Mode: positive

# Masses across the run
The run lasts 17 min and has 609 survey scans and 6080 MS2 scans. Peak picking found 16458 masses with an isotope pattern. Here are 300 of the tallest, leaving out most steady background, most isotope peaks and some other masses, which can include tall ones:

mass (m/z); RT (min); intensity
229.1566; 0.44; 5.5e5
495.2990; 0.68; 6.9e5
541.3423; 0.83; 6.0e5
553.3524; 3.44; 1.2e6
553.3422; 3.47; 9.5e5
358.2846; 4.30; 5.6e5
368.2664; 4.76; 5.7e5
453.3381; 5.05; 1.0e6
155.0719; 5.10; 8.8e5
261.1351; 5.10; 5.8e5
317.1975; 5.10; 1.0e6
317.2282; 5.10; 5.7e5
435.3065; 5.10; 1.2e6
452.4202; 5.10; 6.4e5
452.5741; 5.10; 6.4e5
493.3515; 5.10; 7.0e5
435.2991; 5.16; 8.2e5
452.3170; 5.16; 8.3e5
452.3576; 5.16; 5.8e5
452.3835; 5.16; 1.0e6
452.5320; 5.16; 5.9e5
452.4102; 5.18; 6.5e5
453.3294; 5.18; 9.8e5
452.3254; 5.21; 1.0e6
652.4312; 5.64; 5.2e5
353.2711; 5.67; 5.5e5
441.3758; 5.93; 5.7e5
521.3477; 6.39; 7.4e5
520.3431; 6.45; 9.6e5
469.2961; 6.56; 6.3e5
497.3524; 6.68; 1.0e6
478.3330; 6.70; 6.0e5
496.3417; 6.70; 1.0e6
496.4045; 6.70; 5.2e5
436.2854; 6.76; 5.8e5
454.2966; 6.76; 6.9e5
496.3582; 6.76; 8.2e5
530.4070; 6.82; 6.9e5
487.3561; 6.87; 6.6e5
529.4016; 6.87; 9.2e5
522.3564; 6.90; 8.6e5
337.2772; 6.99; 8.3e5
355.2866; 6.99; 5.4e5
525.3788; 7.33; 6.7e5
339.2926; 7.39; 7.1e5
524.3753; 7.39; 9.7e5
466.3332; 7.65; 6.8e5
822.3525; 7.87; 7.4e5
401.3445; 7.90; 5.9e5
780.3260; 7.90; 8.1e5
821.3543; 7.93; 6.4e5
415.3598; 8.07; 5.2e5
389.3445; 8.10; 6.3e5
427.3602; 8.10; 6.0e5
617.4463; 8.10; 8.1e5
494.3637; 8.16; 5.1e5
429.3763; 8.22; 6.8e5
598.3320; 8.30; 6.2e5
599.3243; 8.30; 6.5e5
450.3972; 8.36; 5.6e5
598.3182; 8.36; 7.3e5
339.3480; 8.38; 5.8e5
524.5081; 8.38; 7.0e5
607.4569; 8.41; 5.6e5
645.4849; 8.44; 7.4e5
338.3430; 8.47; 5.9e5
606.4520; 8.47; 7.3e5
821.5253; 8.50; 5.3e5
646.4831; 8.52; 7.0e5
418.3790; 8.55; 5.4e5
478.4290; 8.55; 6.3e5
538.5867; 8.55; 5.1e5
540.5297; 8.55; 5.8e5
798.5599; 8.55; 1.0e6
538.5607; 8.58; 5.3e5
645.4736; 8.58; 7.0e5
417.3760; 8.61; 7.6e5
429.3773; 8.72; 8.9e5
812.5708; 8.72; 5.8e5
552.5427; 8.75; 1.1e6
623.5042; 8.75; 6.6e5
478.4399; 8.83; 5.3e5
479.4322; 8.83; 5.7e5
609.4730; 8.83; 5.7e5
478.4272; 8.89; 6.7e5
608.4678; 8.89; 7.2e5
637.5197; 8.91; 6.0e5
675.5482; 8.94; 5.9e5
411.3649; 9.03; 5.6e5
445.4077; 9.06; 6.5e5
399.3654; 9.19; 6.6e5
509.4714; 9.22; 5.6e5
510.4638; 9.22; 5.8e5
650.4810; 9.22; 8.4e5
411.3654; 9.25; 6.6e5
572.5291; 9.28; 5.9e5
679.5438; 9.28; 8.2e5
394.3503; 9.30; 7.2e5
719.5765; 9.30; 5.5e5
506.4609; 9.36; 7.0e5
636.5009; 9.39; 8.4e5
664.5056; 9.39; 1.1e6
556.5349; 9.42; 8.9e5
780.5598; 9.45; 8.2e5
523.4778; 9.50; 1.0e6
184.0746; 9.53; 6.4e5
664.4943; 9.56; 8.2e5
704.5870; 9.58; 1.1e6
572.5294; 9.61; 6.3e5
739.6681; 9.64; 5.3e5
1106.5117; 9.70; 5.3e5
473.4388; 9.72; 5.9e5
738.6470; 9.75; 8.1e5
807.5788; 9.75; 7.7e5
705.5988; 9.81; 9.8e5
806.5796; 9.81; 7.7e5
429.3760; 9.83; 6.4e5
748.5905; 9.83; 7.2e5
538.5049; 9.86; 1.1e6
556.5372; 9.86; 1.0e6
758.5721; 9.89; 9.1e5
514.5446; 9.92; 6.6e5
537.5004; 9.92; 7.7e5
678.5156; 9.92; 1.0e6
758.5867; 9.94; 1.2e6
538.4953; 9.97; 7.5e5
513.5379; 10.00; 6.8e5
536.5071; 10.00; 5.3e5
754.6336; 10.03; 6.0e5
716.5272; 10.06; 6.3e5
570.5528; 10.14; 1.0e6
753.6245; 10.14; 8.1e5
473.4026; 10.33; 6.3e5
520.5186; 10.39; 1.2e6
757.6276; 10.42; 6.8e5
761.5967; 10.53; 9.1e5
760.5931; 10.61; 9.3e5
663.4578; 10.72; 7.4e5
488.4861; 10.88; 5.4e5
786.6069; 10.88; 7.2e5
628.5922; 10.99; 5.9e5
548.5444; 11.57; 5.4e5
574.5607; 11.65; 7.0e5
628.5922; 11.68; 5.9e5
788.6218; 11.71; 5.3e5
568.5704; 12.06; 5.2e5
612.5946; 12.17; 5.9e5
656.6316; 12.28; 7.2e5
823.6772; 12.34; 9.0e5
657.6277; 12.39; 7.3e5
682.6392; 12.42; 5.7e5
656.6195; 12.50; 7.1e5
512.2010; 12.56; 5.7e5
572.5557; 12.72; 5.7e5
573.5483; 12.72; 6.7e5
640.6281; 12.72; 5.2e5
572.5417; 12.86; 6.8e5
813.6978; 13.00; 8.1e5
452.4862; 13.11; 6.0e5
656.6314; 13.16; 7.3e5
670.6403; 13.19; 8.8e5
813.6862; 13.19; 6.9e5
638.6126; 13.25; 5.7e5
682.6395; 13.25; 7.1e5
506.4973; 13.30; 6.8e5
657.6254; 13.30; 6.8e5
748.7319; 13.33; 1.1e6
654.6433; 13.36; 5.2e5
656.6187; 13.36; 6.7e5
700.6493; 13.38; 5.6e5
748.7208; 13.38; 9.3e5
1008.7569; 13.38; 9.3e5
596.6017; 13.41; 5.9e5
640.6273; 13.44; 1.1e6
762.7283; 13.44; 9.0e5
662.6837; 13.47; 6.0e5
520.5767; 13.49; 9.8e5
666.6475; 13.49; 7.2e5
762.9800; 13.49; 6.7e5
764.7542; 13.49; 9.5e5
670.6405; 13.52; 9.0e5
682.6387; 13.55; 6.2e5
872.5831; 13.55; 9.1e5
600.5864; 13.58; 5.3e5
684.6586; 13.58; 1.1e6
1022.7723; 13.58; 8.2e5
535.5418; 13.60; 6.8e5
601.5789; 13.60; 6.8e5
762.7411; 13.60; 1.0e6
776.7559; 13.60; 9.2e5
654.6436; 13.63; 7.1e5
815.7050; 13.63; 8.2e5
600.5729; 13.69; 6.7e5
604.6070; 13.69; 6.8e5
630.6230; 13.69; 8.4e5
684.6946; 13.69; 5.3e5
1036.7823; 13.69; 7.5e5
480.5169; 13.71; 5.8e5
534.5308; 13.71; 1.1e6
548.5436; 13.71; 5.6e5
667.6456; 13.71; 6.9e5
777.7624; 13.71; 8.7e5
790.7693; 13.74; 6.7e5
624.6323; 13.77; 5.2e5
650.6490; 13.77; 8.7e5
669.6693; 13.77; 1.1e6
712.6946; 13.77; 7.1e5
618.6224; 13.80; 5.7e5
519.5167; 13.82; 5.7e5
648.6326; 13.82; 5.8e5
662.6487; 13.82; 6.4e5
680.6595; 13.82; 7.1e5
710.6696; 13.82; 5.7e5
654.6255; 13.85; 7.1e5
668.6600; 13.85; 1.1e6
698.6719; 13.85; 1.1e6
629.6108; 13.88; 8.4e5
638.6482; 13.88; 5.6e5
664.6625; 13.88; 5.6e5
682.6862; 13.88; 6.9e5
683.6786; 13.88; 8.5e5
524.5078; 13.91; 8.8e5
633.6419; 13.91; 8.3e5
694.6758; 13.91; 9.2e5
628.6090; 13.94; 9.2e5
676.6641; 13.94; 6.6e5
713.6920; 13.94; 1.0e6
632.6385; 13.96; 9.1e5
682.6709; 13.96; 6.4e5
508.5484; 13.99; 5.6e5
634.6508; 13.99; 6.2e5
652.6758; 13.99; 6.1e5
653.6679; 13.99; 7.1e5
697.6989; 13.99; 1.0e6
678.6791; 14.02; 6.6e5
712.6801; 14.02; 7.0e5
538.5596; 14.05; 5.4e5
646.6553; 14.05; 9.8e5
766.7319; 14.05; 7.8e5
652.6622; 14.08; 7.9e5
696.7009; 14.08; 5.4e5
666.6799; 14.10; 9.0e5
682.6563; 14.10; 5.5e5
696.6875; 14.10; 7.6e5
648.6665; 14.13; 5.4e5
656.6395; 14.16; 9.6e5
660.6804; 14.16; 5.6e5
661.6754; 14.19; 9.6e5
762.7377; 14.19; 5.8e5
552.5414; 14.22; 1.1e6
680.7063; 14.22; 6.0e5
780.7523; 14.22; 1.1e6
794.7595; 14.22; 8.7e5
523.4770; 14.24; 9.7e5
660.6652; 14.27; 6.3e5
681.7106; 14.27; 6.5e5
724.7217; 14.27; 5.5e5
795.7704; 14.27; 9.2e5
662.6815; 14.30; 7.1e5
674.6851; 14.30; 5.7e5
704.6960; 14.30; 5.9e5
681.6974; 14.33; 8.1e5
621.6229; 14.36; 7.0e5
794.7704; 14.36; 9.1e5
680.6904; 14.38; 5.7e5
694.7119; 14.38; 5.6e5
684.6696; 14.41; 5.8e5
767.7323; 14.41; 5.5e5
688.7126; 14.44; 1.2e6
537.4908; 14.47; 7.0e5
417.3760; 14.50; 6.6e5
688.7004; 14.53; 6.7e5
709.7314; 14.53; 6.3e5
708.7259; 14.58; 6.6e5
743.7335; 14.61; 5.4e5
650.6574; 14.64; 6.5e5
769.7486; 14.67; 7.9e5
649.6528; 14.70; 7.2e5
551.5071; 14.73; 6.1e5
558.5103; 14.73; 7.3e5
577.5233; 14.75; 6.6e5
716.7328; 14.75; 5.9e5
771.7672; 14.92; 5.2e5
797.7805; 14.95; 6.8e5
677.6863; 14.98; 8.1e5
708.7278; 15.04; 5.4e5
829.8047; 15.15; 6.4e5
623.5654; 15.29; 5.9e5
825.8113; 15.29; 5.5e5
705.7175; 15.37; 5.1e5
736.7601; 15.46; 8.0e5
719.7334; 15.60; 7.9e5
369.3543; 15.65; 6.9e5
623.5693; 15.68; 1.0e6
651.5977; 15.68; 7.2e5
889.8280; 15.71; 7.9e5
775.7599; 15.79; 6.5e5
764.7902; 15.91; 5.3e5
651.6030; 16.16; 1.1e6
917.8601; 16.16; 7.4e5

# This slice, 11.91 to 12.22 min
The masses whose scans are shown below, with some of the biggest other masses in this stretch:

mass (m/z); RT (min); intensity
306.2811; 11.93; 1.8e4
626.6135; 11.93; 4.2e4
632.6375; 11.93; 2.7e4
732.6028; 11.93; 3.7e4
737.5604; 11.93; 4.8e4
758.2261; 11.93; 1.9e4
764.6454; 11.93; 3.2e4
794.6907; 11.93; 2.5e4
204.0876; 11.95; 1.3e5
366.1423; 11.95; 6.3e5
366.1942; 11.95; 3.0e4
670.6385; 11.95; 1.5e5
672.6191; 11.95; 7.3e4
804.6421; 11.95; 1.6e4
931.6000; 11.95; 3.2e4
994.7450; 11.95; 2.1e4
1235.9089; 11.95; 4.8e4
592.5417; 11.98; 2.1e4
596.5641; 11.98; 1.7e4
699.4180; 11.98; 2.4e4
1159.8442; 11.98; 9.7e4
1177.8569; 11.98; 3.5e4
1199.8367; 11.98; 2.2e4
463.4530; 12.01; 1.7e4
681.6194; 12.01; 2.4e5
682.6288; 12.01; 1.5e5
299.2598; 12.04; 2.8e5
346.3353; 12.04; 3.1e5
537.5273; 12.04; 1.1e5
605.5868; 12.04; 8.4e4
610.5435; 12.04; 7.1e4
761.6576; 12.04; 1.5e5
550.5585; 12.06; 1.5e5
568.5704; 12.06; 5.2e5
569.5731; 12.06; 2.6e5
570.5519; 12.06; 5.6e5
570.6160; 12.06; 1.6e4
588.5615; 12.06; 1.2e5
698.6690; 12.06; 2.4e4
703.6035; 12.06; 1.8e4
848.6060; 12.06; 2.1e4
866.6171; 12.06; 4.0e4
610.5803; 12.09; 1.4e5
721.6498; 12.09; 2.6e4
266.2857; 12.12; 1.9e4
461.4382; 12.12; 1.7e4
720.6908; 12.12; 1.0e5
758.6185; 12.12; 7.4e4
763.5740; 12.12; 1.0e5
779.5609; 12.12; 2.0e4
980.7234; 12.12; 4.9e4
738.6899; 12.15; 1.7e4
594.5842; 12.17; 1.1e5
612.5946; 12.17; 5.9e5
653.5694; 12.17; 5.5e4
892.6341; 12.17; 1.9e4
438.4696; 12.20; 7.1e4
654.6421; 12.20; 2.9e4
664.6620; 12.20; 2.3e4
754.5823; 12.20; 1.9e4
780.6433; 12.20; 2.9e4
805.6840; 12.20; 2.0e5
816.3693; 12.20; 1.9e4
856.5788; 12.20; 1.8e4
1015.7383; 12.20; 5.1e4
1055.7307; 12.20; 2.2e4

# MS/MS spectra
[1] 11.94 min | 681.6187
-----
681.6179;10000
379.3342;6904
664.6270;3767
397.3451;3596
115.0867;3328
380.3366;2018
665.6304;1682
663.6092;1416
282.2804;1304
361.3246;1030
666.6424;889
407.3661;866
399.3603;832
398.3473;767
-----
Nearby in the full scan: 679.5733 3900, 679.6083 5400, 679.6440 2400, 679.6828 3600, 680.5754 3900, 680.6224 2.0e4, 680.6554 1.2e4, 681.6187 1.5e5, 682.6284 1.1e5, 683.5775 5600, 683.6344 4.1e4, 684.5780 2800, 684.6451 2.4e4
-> Tentatively CCCCCCCCCCCCCCCCCC(=O)OC(CCCCCCCCCCCCCCC)CC(=O)NC(CCCN)C(=O)O or a related isomer (C41H80N2O5, [M+H]+). Confidence 0.50.
Candidates for C41H80N2O5 [M+H]+, with the chance of each:
  CCCCCCCCCCCCCCCCCC(=O)OC(CCCCCCCCCCCCCCC)CC(=O)NC(CCCN)C(=O)O: 18%
  CCCCCCCCCCCCCCCCCC(=O)OC(CCCCCCCCC)CCCCCCCC(=O)NC(CCCN)C(=O)O: 6%
  not listed: 76%
Annotated peaks:
  115.0867 = C5H11N2O+
  282.2804 = C18H36NO+
  361.3246 = C23H41N2O+
  379.3342 = C23H43N2O2+
  397.3451 = C23H45N2O3+
  399.3603 = C23H47N2O3+
  407.3661 = C25H47N2O2+
  663.6092 = C41H79N2O4+ (H2O lost)
  681.6179 = C41H81N2O5+ precursor

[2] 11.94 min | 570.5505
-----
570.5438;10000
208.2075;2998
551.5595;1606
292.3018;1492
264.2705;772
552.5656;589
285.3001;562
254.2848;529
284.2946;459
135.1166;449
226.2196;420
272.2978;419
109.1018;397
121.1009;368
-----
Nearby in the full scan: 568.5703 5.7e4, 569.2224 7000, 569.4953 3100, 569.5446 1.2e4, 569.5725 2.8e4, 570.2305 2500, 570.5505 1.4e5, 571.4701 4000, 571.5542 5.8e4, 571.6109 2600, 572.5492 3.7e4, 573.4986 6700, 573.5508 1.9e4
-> Fragments with one fitting formula: 135.1166 C10H15+, 121.1009 C9H13+, 109.1018 C8H13+.

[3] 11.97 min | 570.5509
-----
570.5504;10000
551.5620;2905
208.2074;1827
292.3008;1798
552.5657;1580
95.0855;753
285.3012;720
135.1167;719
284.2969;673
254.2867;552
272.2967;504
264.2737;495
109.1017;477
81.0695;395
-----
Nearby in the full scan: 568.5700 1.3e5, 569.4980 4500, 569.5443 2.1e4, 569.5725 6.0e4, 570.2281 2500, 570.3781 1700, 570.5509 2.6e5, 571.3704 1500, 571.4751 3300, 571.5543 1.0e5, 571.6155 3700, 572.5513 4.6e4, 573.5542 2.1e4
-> Fragments with one fitting formula: 135.1167 C10H15+, 109.1017 C8H13+, 95.0855 C7H11+, 81.0695 C6H9+.

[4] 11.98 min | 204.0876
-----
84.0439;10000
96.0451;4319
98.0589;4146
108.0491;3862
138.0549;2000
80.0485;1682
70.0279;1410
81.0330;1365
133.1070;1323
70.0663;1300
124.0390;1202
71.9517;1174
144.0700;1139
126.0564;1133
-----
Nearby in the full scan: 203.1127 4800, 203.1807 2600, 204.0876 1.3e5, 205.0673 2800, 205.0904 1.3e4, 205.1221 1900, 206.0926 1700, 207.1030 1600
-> The ion is C8H14NO5+. May be an in-source fragment. Confidence 0.99.
Annotated peaks:
  70.0279 = C3H4NO+
  70.0663 = C4H8N+
  81.0330 = C5H5O+
  84.0439 = C4H6NO+
  96.0451 = C5H6NO+
  124.0390 = C6H6NO2+
  126.0564 = C6H8NO2+ (C2H6O3 lost)
  138.0549 = C7H8NO2+

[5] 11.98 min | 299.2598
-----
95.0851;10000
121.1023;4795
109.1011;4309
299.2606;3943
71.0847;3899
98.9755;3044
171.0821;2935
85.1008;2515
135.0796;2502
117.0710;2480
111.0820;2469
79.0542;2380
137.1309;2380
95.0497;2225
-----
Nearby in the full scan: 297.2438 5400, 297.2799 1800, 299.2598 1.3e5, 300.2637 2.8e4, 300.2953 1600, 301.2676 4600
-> The ion is C18H35O3+. Confidence 0.99.
Annotated peaks:
  71.0847 = C5H11+
  79.0542 = C6H7+
  85.1008 = C6H13+
  95.0497 = C6H7O+
  95.0851 = C7H11+
  109.1011 = C8H13+
  117.0710 = C9H9+
  121.1023 = C9H13+
  299.2606 = C18H35O3+ precursor

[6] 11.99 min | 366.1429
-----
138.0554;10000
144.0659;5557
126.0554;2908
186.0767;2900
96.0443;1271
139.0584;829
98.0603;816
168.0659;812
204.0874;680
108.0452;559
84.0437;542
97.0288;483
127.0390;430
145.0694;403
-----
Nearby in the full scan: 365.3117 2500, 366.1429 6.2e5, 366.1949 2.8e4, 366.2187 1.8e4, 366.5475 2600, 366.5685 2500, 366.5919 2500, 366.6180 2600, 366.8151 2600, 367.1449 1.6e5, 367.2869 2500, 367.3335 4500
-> Neutral formula C14H25NO11 ([M+H-H2O]+); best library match Glycan Lacto-N-biose, SMILES CC(=O)NC1C(O)OC(CO)C(O)C1OC1OC(CO)C(O)C(O)C1O. Regioisomers cannot be ruled out by MS2. Class: Organooxygen compounds.
Annotated peaks:
  84.0437 = C4H6NO+
  96.0443 = C5H6NO+
  97.0288 = C5H5O2+
  98.0603 = C5H8NO+
  126.0554 = C6H8NO2+
  127.0390 = C6H7O3+
  138.0554 = C7H8NO2+
  144.0659 = C6H10NO3+
  168.0659 = C8H10NO3+
  186.0767 = C8H12NO4+
  204.0874 = C8H14NO5+

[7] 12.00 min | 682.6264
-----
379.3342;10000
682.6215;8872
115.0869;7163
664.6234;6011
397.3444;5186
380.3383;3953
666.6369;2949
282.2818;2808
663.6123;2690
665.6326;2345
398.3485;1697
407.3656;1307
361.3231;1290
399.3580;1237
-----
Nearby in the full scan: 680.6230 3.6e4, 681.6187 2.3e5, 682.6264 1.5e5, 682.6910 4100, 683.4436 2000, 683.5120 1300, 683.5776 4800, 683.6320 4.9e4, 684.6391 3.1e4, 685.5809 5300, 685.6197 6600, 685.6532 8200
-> Likely formula C41H80N2O5 ([M+H]+, ion C41H81N2O5+). The selected precursor is its M+1 isotope peak. Confidence 0.80.

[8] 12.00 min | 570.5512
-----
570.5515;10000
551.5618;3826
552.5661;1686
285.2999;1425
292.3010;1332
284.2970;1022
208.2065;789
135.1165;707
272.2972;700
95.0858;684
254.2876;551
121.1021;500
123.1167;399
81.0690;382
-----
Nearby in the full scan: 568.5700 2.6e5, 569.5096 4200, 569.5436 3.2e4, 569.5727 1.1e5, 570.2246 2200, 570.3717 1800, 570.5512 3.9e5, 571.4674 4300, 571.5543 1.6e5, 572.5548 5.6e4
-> Fragments with one fitting formula: 123.1167 C9H15+, 121.1021 C9H13+, 95.0858 C7H11+.

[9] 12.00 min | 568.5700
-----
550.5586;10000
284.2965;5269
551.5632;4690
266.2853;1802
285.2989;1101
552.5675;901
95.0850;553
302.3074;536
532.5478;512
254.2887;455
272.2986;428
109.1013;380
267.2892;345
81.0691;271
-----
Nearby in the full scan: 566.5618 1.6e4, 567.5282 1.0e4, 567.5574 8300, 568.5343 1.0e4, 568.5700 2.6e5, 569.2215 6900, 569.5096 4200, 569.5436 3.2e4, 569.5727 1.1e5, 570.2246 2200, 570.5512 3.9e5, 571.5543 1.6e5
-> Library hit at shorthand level: Cer 36:0;O2 | C36H73NO3 | [M+H]+.
Annotated peaks:
  266.2853 = C18H36N+
  284.2965 = C18H38NO+
  302.3074 = C18H40NO2+
  532.5478 = C36H70NO+ (2 H2O lost)
  550.5586 = C36H72NO2+ (H2O lost)

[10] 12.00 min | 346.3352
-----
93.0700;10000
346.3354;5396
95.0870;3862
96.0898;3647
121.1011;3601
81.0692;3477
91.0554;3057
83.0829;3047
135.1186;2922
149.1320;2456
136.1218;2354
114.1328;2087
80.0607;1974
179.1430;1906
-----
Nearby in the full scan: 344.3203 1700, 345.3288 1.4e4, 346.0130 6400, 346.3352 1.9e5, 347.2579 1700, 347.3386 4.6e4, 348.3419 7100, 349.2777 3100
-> Fragments with one fitting formula: 121.1011 C9H13+, 93.0700 C7H9+, 91.0554 C7H7+. Possible markers: 91.0554 (benzyl or tropylium).

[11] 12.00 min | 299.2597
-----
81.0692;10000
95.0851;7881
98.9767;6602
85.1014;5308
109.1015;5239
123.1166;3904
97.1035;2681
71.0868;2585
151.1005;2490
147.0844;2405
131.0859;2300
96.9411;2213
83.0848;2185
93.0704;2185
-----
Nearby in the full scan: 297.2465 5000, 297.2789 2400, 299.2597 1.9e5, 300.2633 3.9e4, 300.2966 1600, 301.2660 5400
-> Ion formula probably C18H35O3+. Confidence 0.83.
Annotated peaks:
  71.0868 = C5H11+
  81.0692 = C6H9+
  83.0848 = C6H11+
  85.1014 = C6H13+
  93.0704 = C7H9+
  95.0851 = C7H11+
  109.1015 = C8H13+
  123.1166 = C9H15+
  131.0859 = C10H11+

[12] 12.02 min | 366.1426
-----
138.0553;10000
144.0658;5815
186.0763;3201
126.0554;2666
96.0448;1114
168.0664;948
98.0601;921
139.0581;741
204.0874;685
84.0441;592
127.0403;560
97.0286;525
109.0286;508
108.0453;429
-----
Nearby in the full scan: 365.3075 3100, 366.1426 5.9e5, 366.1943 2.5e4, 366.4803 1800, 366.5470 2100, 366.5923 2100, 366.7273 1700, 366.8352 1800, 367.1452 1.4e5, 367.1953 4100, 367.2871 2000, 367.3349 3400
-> Level 2: Glycan Lacto-N-biose | C14H25NO11 | [M+H-H2O]+ | CC(=O)NC1C(O)OC(CO)C(O)C1OC1OC(CO)C(O)C(O)C1O Stereochemistry is not determined.
Annotated peaks:
  84.0441 = C4H6NO+
  96.0448 = C5H6NO+
  97.0286 = C5H5O2+
  98.0601 = C5H8NO+
  109.0286 = C6H5O2+
  126.0554 = C6H8NO2+
  127.0403 = C6H7O3+
  138.0553 = C7H8NO2+
  144.0658 = C6H10NO3+
  168.0664 = C8H10NO3+
  186.0763 = C8H12NO4+
  204.0874 = C8H14NO5+

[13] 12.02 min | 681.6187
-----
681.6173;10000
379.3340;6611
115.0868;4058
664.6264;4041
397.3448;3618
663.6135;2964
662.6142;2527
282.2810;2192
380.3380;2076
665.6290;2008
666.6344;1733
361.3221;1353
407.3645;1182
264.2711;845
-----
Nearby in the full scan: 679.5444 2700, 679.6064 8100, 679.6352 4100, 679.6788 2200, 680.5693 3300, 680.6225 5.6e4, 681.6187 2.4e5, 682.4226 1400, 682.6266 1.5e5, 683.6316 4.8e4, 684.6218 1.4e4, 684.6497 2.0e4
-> Tentatively CCCCCCCCCCCCCCCCCC(=O)OC(CCCCCCCCCCCCCCC)CC(=O)NC(CCCN)C(=O)O or a related isomer (C41H80N2O5, [M+H]+). Confidence 0.50.
Candidates for C41H80N2O5 [M+H]+, with the chance of each:
  CCCCCCCCCCCCCCCCCC(=O)OC(CCCCCCCCCCCCCCC)CC(=O)NC(CCCN)C(=O)O: 18%
  CCCCCCCCCCCCCCCCCC(=O)OC(CCCCCCCCC)CCCCCCCC(=O)NC(CCCN)C(=O)O: 6%
  not listed: 76%
Annotated peaks:
  115.0868 = C5H11N2O+
  264.2711 = C18H34N+
  282.2810 = C18H36NO+
  361.3221 = C23H41N2O+
  379.3340 = C23H43N2O2+
  397.3448 = C23H45N2O3+
  407.3645 = C25H47N2O2+
  681.6173 = C41H81N2O5+ precursor

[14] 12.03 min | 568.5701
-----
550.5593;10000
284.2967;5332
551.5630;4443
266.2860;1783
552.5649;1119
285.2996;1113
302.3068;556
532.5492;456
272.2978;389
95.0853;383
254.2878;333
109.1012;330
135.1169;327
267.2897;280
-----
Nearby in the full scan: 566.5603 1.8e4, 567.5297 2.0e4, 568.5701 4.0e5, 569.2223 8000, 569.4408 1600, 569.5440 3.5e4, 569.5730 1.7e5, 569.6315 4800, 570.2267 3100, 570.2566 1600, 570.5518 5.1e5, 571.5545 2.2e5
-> [M+H]+ of Cer 36:0;O2, C36H73NO3; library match, given at the level the spectrum supports. Class: ceramide.
Annotated peaks:
  266.2860 = C18H36N+
  284.2967 = C18H38NO+
  302.3068 = C18H40NO2+
  532.5492 = C36H70NO+ (2 H2O lost)
  550.5593 = C36H72NO2+ (H2O lost)

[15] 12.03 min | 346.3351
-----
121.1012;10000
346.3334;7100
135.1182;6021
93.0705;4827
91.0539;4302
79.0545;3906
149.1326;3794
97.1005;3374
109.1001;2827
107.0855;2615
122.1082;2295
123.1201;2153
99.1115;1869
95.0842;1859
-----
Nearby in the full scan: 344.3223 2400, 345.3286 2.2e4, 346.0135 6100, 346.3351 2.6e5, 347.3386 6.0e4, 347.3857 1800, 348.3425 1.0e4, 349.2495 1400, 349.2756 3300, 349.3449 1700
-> Fragments with one fitting formula: 135.1182 C10H15+, 121.1012 C9H13+, 107.0855 C8H11+, 97.1005 C7H13+, 93.0705 C7H9+, 91.0539 C7H7+, 79.0545 C6H7+. Possible markers: 91.0539 (benzyl or tropylium). Tentative formulas, best first: C20H44NO3+ 0.49.

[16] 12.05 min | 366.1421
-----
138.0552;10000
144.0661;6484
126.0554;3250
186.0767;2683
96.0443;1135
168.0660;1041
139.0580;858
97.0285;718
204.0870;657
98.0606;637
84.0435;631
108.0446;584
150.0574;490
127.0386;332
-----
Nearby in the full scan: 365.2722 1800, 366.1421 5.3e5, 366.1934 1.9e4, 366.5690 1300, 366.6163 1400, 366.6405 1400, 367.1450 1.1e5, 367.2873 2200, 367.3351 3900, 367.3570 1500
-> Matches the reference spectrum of Glycan Lacto-N-biose. Formula C14H25NO11, ion [M+H-H2O]+, structure CC(=O)NC1C(O)OC(CO)C(O)C1OC1OC(CO)C(O)C(O)C1O. Regioisomers cannot be ruled out by MS2. Class: Organic oxygen compounds > Organooxygen compounds.
Annotated peaks:
  96.0443 = C5H6NO+
  97.0285 = C5H5O2+
  98.0606 = C5H8NO+
  126.0554 = C6H8NO2+
  127.0386 = C6H7O3+
  138.0552 = C7H8NO2+
  144.0661 = C6H10NO3+
  168.0660 = C8H10NO3+
  186.0767 = C8H12NO4+
  204.0870 = C8H14NO5+

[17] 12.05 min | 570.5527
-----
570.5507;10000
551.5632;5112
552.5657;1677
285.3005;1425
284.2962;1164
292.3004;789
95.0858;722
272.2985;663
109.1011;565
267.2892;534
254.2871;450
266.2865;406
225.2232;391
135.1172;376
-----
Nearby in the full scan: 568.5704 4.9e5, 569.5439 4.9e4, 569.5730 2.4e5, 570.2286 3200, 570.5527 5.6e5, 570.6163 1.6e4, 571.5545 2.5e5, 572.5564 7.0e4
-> Fragments with one fitting formula: 135.1172 C10H15+, 109.1011 C8H13+, 95.0858 C7H11+.

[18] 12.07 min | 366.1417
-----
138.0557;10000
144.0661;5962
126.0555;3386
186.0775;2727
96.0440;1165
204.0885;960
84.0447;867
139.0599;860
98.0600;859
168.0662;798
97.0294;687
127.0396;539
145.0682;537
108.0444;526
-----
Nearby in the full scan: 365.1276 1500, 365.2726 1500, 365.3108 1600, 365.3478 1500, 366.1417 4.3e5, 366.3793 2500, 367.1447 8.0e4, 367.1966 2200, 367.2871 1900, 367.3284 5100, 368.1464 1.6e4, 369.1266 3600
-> [M+H-H2O]+, C14H25NO11, CC(=O)NC1C(O)OC(CO)C(O)C1OC1OC(CO)C(O)C(O)C1O, Glycan Lacto-N-biose [level 2] Stereochemistry is not determined.
Annotated peaks:
  84.0447 = C4H6NO+
  96.0440 = C5H6NO+
  97.0294 = C5H5O2+
  98.0600 = C5H8NO+
  126.0555 = C6H8NO2+
  127.0396 = C6H7O3+
  138.0557 = C7H8NO2+
  144.0661 = C6H10NO3+
  168.0662 = C8H10NO3+
  186.0775 = C8H12NO4+
  204.0885 = C8H14NO5+

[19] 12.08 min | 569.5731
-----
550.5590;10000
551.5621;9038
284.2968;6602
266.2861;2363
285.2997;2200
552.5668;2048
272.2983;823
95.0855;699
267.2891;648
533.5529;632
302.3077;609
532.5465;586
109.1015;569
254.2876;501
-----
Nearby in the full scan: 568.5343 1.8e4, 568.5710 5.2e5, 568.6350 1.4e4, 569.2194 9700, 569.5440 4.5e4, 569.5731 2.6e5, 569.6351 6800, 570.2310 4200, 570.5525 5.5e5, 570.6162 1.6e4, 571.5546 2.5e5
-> Probably Cer 36:0;O2, C36H73NO3, as [M+H]+. The selected precursor is its M+1 isotope peak. Confidence 0.82.

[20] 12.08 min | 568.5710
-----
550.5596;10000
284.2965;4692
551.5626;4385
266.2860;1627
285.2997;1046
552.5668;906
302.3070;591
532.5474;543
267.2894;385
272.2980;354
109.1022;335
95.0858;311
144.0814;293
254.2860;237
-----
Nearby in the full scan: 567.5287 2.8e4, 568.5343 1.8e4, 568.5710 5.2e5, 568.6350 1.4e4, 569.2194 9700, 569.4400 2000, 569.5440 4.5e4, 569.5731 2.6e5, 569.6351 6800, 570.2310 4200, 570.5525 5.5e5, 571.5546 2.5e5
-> Lipid Cer 36:0;O2 (C36H73NO3, [M+H]+), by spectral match.
Annotated peaks:
  266.2860 = C18H36N+
  284.2965 = C18H38NO+
  302.3070 = C18H40NO2+
  532.5474 = C36H70NO+ (2 H2O lost)
  550.5596 = C36H72NO2+ (H2O lost)

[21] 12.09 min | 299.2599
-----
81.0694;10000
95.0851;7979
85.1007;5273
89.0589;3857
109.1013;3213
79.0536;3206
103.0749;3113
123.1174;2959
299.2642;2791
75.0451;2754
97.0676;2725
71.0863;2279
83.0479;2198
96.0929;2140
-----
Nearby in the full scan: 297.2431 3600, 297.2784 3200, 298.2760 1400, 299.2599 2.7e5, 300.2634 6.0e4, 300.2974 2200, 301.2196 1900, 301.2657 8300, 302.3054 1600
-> Likely formula C18H34O3 ([M+H]+, ion C18H35O3+). This scan alone may not settle the call. Confidence 0.71.
Candidates for C18H34O3 [M+H]+, with the chance of each:
  methyl 2-tetradecyloxirane-2-carboxylate, CCCCCCCCCCCCCCC1(C(=O)OC)CO1: 6%
  10-Oxooctadecanoic acid, CCCCCCCCC(=O)CCCCCCCCC(=O)O: 3%
  not listed: 91%
Annotated peaks:
  71.0863 = C5H11+
  75.0451 = C3H7O2+
  79.0536 = C6H7+
  81.0694 = C6H9+
  85.1007 = C6H13+
  95.0851 = C7H11+
  103.0749 = C5H11O2+
  109.1013 = C8H13+
  123.1174 = C9H15+

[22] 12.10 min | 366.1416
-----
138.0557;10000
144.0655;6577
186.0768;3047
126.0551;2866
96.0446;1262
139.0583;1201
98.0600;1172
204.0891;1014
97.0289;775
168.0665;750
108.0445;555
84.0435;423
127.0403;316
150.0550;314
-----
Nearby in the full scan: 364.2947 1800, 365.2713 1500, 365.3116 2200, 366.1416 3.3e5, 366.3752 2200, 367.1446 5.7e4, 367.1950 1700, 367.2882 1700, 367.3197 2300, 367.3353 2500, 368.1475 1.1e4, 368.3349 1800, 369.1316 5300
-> [M+H-H2O]+ of Glycan Lacto-N-biose (C14H25NO11); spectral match. CC(=O)NC1C(O)OC(CO)C(O)C1OC1OC(CO)C(O)C(O)C1O Stereochemistry is not determined.
Annotated peaks:
  96.0446 = C5H6NO+
  97.0289 = C5H5O2+
  98.0600 = C5H8NO+
  126.0551 = C6H8NO2+
  127.0403 = C6H7O3+
  138.0557 = C7H8NO2+
  144.0655 = C6H10NO3+
  168.0665 = C8H10NO3+
  186.0768 = C8H12NO4+

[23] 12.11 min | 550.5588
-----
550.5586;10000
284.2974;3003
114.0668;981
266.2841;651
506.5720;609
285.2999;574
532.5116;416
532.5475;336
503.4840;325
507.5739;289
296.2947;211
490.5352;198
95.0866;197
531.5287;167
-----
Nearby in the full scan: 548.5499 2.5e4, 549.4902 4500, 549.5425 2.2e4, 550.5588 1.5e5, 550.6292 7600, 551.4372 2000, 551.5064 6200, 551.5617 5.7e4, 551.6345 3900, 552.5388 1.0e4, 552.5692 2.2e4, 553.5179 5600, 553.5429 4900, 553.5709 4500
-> Elutes with scan 9, and together they fit one molecule, C36H73NO3, as [M+H]+ there and [M+H-H2O]+ here. That would make the ion C36H72NO2+.
Annotated peaks:
  95.0866 = C7H11+
  266.2841 = C18H36N+
  284.2974 = C18H38NO+
  296.2947 = C19H38NO+
  490.5352 = C34H68N+ (C2H4O2 lost)
  532.5475 = C36H70NO+ (H2O lost)
  550.5586 = C36H72NO2+ precursor

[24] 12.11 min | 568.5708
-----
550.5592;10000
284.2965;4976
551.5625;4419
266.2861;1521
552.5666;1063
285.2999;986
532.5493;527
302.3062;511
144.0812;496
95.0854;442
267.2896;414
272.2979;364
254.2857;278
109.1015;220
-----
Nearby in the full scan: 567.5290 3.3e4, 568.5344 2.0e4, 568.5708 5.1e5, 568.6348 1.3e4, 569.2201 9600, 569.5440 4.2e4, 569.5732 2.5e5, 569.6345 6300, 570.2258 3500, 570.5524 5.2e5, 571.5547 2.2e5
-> Cer 36:0;O2, C36H73NO3, [M+H]+ (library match).
Annotated peaks:
  266.2861 = C18H36N+
  284.2965 = C18H38NO+
  302.3062 = C18H40NO2+
  532.5493 = C36H70NO+ (2 H2O lost)
  550.5592 = C36H72NO2+ (H2O lost)

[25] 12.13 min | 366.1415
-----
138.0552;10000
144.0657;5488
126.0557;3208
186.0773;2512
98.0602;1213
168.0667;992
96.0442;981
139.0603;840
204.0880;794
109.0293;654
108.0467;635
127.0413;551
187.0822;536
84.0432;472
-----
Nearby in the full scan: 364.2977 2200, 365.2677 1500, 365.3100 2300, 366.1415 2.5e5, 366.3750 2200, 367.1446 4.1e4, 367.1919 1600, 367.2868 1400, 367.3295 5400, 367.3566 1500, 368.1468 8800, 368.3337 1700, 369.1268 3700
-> [M+H-H2O]+ of C14H25NO11: Glycan Lacto-N-biose, CC(=O)NC1C(O)OC(CO)C(O)C1OC1OC(CO)C(O)C(O)C1O, or an isomer much like it. Confidence 0.96. Likely class: Organooxygen compounds.
Candidates for C14H25NO11 [M+H-H2O]+, with the chance of each:
  Glycan Lacto-N-biose, CC(=O)NC1C(O)OC(CO)C(O)C1OC1OC(CO)C(O)C(O)C1O: 20%
  Gal.beta.1-4GlcNAc, CC(=O)NC1C(O)OC(CO)C(OC2OC(CO)C(O)C(O)C2O)C1O: 7%
  GlcNAcbeta1-3Galbeta, CC(=O)NC1C(OC2C(O)C(O)OC(CO)C2O)OC(CO)C(O)C1O: 5%
  beta-Galp-(1->6)-GlcNAcp, CC(=O)NC1C(O)OC(COC2OC(CO)C(O)C(O)C2O)C(O)C1O: 4%
  beta-GalNAc-(1->4)-Gal, CC(=O)NC1C(OC2C(CO)OC(O)C(O)C2O)OC(CO)C(O)C1O: 4%
  not listed: 60%
Annotated peaks:
  96.0442 = C5H6NO+
  98.0602 = C5H8NO+
  109.0293 = C6H5O2+
  126.0557 = C6H8NO2+
  138.0552 = C7H8NO2+
  144.0657 = C6H10NO3+
  168.0667 = C8H10NO3+
  186.0773 = C8H12NO4+
  204.0880 = C8H14NO5+

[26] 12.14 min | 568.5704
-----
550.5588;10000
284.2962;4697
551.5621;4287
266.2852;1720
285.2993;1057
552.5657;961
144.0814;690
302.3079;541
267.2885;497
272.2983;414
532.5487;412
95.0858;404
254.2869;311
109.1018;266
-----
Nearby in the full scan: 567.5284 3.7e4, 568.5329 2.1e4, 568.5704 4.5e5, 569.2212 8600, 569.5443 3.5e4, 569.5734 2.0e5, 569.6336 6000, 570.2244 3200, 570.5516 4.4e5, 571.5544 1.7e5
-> Cer 36:0;O2, C36H73NO3, [M+H]+ (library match). Compound class: ceramide.
Annotated peaks:
  266.2852 = C18H36N+
  284.2962 = C18H38NO+
  302.3079 = C18H40NO2+
  532.5487 = C36H70NO+ (2 H2O lost)
  550.5588 = C36H72NO2+ (H2O lost)

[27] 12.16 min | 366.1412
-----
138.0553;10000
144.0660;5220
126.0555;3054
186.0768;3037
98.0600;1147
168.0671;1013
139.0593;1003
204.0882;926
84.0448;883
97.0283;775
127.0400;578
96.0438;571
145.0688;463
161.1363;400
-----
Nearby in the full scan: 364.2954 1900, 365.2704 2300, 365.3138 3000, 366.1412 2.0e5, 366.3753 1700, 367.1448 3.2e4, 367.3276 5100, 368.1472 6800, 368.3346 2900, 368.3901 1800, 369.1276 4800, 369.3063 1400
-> [M+H-H2O]+ of C14H25NO11: Glycan Lacto-N-biose, CC(=O)NC1C(O)OC(CO)C(O)C1OC1OC(CO)C(O)C(O)C1O, or an isomer much like it. Confidence 0.95. Likely class: Organooxygen compounds.
Candidates for C14H25NO11 [M+H-H2O]+, with the chance of each:
  Glycan Lacto-N-biose, CC(=O)NC1C(O)OC(CO)C(O)C1OC1OC(CO)C(O)C(O)C1O: 20%
  Gal.beta.1-4GlcNAc, CC(=O)NC1C(O)OC(CO)C(OC2OC(CO)C(O)C(O)C2O)C1O: 7%
  GlcNAcbeta1-3Galbeta, CC(=O)NC1C(OC2C(O)C(O)OC(CO)C2O)OC(CO)C(O)C1O: 5%
  beta-Galp-(1->6)-GlcNAcp, CC(=O)NC1C(O)OC(COC2OC(CO)C(O)C(O)C2O)C(O)C1O: 4%
  beta-GalNAc-(1->4)-Gal, CC(=O)NC1C(OC2C(CO)OC(O)C(O)C2O)OC(CO)C(O)C1O: 4%
  not listed: 60%
Annotated peaks:
  84.0448 = C4H6NO+
  96.0438 = C5H6NO+
  97.0283 = C5H5O2+
  98.0600 = C5H8NO+
  126.0555 = C6H8NO2+
  127.0400 = C6H7O3+
  138.0553 = C7H8NO2+
  144.0660 = C6H10NO3+
  168.0671 = C8H10NO3+
  186.0768 = C8H12NO4+
  204.0882 = C8H14NO5+

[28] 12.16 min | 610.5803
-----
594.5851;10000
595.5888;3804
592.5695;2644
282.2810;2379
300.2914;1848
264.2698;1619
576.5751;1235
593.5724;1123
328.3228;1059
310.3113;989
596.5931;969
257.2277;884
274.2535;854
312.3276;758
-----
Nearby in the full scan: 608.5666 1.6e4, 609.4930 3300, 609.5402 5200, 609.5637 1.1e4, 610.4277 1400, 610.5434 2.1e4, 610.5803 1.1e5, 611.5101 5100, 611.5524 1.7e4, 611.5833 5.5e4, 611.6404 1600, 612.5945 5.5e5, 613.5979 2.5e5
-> The ion is C38H76NO4+.

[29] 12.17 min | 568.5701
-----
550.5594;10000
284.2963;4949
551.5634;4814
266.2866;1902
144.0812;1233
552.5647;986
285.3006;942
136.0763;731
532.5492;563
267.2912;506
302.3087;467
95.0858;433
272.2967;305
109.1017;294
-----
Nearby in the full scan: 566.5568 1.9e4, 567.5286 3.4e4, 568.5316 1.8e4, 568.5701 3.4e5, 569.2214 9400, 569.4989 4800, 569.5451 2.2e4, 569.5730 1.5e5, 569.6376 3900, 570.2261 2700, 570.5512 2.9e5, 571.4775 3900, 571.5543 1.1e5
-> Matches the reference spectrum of Cer 36:0;O2: C36H73NO3, ion [M+H]+. (ceramide).
Annotated peaks:
  266.2866 = C18H36N+
  284.2963 = C18H38NO+
  532.5492 = C36H70NO+ (2 H2O lost)
  550.5594 = C36H72NO2+ (H2O lost)

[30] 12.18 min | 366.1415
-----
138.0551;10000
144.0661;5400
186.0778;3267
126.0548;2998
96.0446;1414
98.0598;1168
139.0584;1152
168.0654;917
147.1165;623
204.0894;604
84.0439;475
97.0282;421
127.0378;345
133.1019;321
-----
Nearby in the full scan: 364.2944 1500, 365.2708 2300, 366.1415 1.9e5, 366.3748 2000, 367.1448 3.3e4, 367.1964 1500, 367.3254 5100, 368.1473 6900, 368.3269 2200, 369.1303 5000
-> [M+H-H2O]+ of C14H25NO11: Glycan Lacto-N-biose, CC(=O)NC1C(O)OC(CO)C(O)C1OC1OC(CO)C(O)C(O)C1O, or an isomer much like it. Confidence 0.95. Likely class: Organooxygen compounds.
Candidates for C14H25NO11 [M+H-H2O]+, with the chance of each:
  Glycan Lacto-N-biose, CC(=O)NC1C(O)OC(CO)C(O)C1OC1OC(CO)C(O)C(O)C1O: 20%
  Gal.beta.1-4GlcNAc, CC(=O)NC1C(O)OC(CO)C(OC2OC(CO)C(O)C(O)C2O)C1O: 7%
  GlcNAcbeta1-3Galbeta, CC(=O)NC1C(OC2C(O)C(O)OC(CO)C2O)OC(CO)C(O)C1O: 5%
  beta-Galp-(1->6)-GlcNAcp, CC(=O)NC1C(O)OC(COC2OC(CO)C(O)C(O)C2O)C(O)C1O: 4%
  beta-GalNAc-(1->4)-Gal, CC(=O)NC1C(OC2C(CO)OC(O)C(O)C2O)OC(CO)C(O)C1O: 4%
  not listed: 60%
Annotated peaks:
  84.0439 = C4H6NO+
  96.0446 = C5H6NO+
  97.0282 = C5H5O2+
  98.0598 = C5H8NO+
  126.0548 = C6H8NO2+
  138.0551 = C7H8NO2+
  144.0661 = C6H10NO3+
  147.1165 = C11H15+
  168.0654 = C8H10NO3+
  186.0778 = C8H12NO4+

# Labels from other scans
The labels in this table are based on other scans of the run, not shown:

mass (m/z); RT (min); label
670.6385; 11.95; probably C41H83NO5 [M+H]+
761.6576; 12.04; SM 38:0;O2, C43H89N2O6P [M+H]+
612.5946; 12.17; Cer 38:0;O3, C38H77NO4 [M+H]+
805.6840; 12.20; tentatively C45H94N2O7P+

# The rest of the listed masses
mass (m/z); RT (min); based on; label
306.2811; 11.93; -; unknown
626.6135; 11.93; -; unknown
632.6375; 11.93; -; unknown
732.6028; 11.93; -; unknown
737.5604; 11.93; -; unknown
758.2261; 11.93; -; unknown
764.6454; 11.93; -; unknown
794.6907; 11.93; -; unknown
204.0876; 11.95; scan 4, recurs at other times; C8H14NO5+ (perhaps background, or a peak's tail)
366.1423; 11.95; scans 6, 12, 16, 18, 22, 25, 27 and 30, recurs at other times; putatively Glycan Lacto-N-biose or an isomer, C14H25NO11 [M+H-H2O]+ (perhaps background, or a peak's tail)
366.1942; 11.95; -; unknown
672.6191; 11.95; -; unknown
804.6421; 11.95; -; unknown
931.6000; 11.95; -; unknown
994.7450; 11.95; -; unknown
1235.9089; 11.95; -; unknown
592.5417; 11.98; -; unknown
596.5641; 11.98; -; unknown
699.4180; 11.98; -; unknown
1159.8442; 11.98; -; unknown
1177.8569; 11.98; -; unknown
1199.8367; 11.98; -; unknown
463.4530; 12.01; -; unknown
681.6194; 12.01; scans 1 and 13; tentatively CCCCCCCCCCCCCCCCCC(=O)OC(CCCCCCCCCCCCCCC)CC(=O)NC(CCCN)C(=O)O or an isomer, C41H80N2O5 [M+H]+
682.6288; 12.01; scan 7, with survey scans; probably an isotope peak of 681.6194
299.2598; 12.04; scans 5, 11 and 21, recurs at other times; probably C18H34O3 [M+H]+ (perhaps background, or a peak's tail)
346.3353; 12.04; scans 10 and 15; unknown
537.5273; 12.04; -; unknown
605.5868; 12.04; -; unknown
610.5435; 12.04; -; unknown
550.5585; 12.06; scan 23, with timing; probably [M+H-H2O]+ of the molecule that gives 568.5704 (putatively Cer 36:0;O2)
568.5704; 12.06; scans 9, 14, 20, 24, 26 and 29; putatively Cer 36:0;O2, C36H73NO3 [M+H]+
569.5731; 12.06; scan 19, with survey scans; probably an isotope peak of 568.5704
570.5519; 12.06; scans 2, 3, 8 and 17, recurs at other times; unknown (perhaps background, or a peak's tail)
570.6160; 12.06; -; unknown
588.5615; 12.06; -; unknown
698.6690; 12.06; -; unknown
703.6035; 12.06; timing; probably [M+Na]+ of the molecule that gives 681.6194 (C41H80N2O5)
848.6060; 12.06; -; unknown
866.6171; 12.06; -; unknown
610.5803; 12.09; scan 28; probably C38H76NO4+
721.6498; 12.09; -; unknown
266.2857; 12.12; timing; probably an in-source fragment of the molecule that gives 568.5704 (putatively Cer 36:0;O2)
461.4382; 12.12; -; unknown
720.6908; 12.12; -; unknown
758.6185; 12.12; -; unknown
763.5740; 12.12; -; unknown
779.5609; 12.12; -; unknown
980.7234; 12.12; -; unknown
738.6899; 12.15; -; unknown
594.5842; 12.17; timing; probably [M+H-H2O]+ of the molecule that gives 612.5946 (Cer 38:0;O3)
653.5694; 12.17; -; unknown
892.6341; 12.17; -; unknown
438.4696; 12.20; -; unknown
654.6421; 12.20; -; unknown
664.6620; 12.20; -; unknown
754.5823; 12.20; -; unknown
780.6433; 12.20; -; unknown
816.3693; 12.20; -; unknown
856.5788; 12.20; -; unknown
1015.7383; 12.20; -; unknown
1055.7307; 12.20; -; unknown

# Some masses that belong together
- At 12.01 min, 2 masses probably come from one molecule, tentatively CCCCCCCCCCCCCCCCCC(=O)OC(CCCCCCCCCCCCCCC)CC(=O)NC(CCCN)C(=O)O or an isomer (C41H80N2O5): 681.6194 [M+H]+ and 703.6035 [M+Na]+.
- At 12.06 min, 3 masses probably come from one molecule, putatively Cer 36:0;O2 (C36H73NO3): 568.5704 [M+H]+, 550.5585 [M+H-H2O]+ and 266.2857 fragment.
- At 12.17 min, 2 masses probably come from one molecule, Cer 38:0;O3 (C38H77NO4): 612.5946 [M+H]+ and 594.5842 [M+H-H2O]+.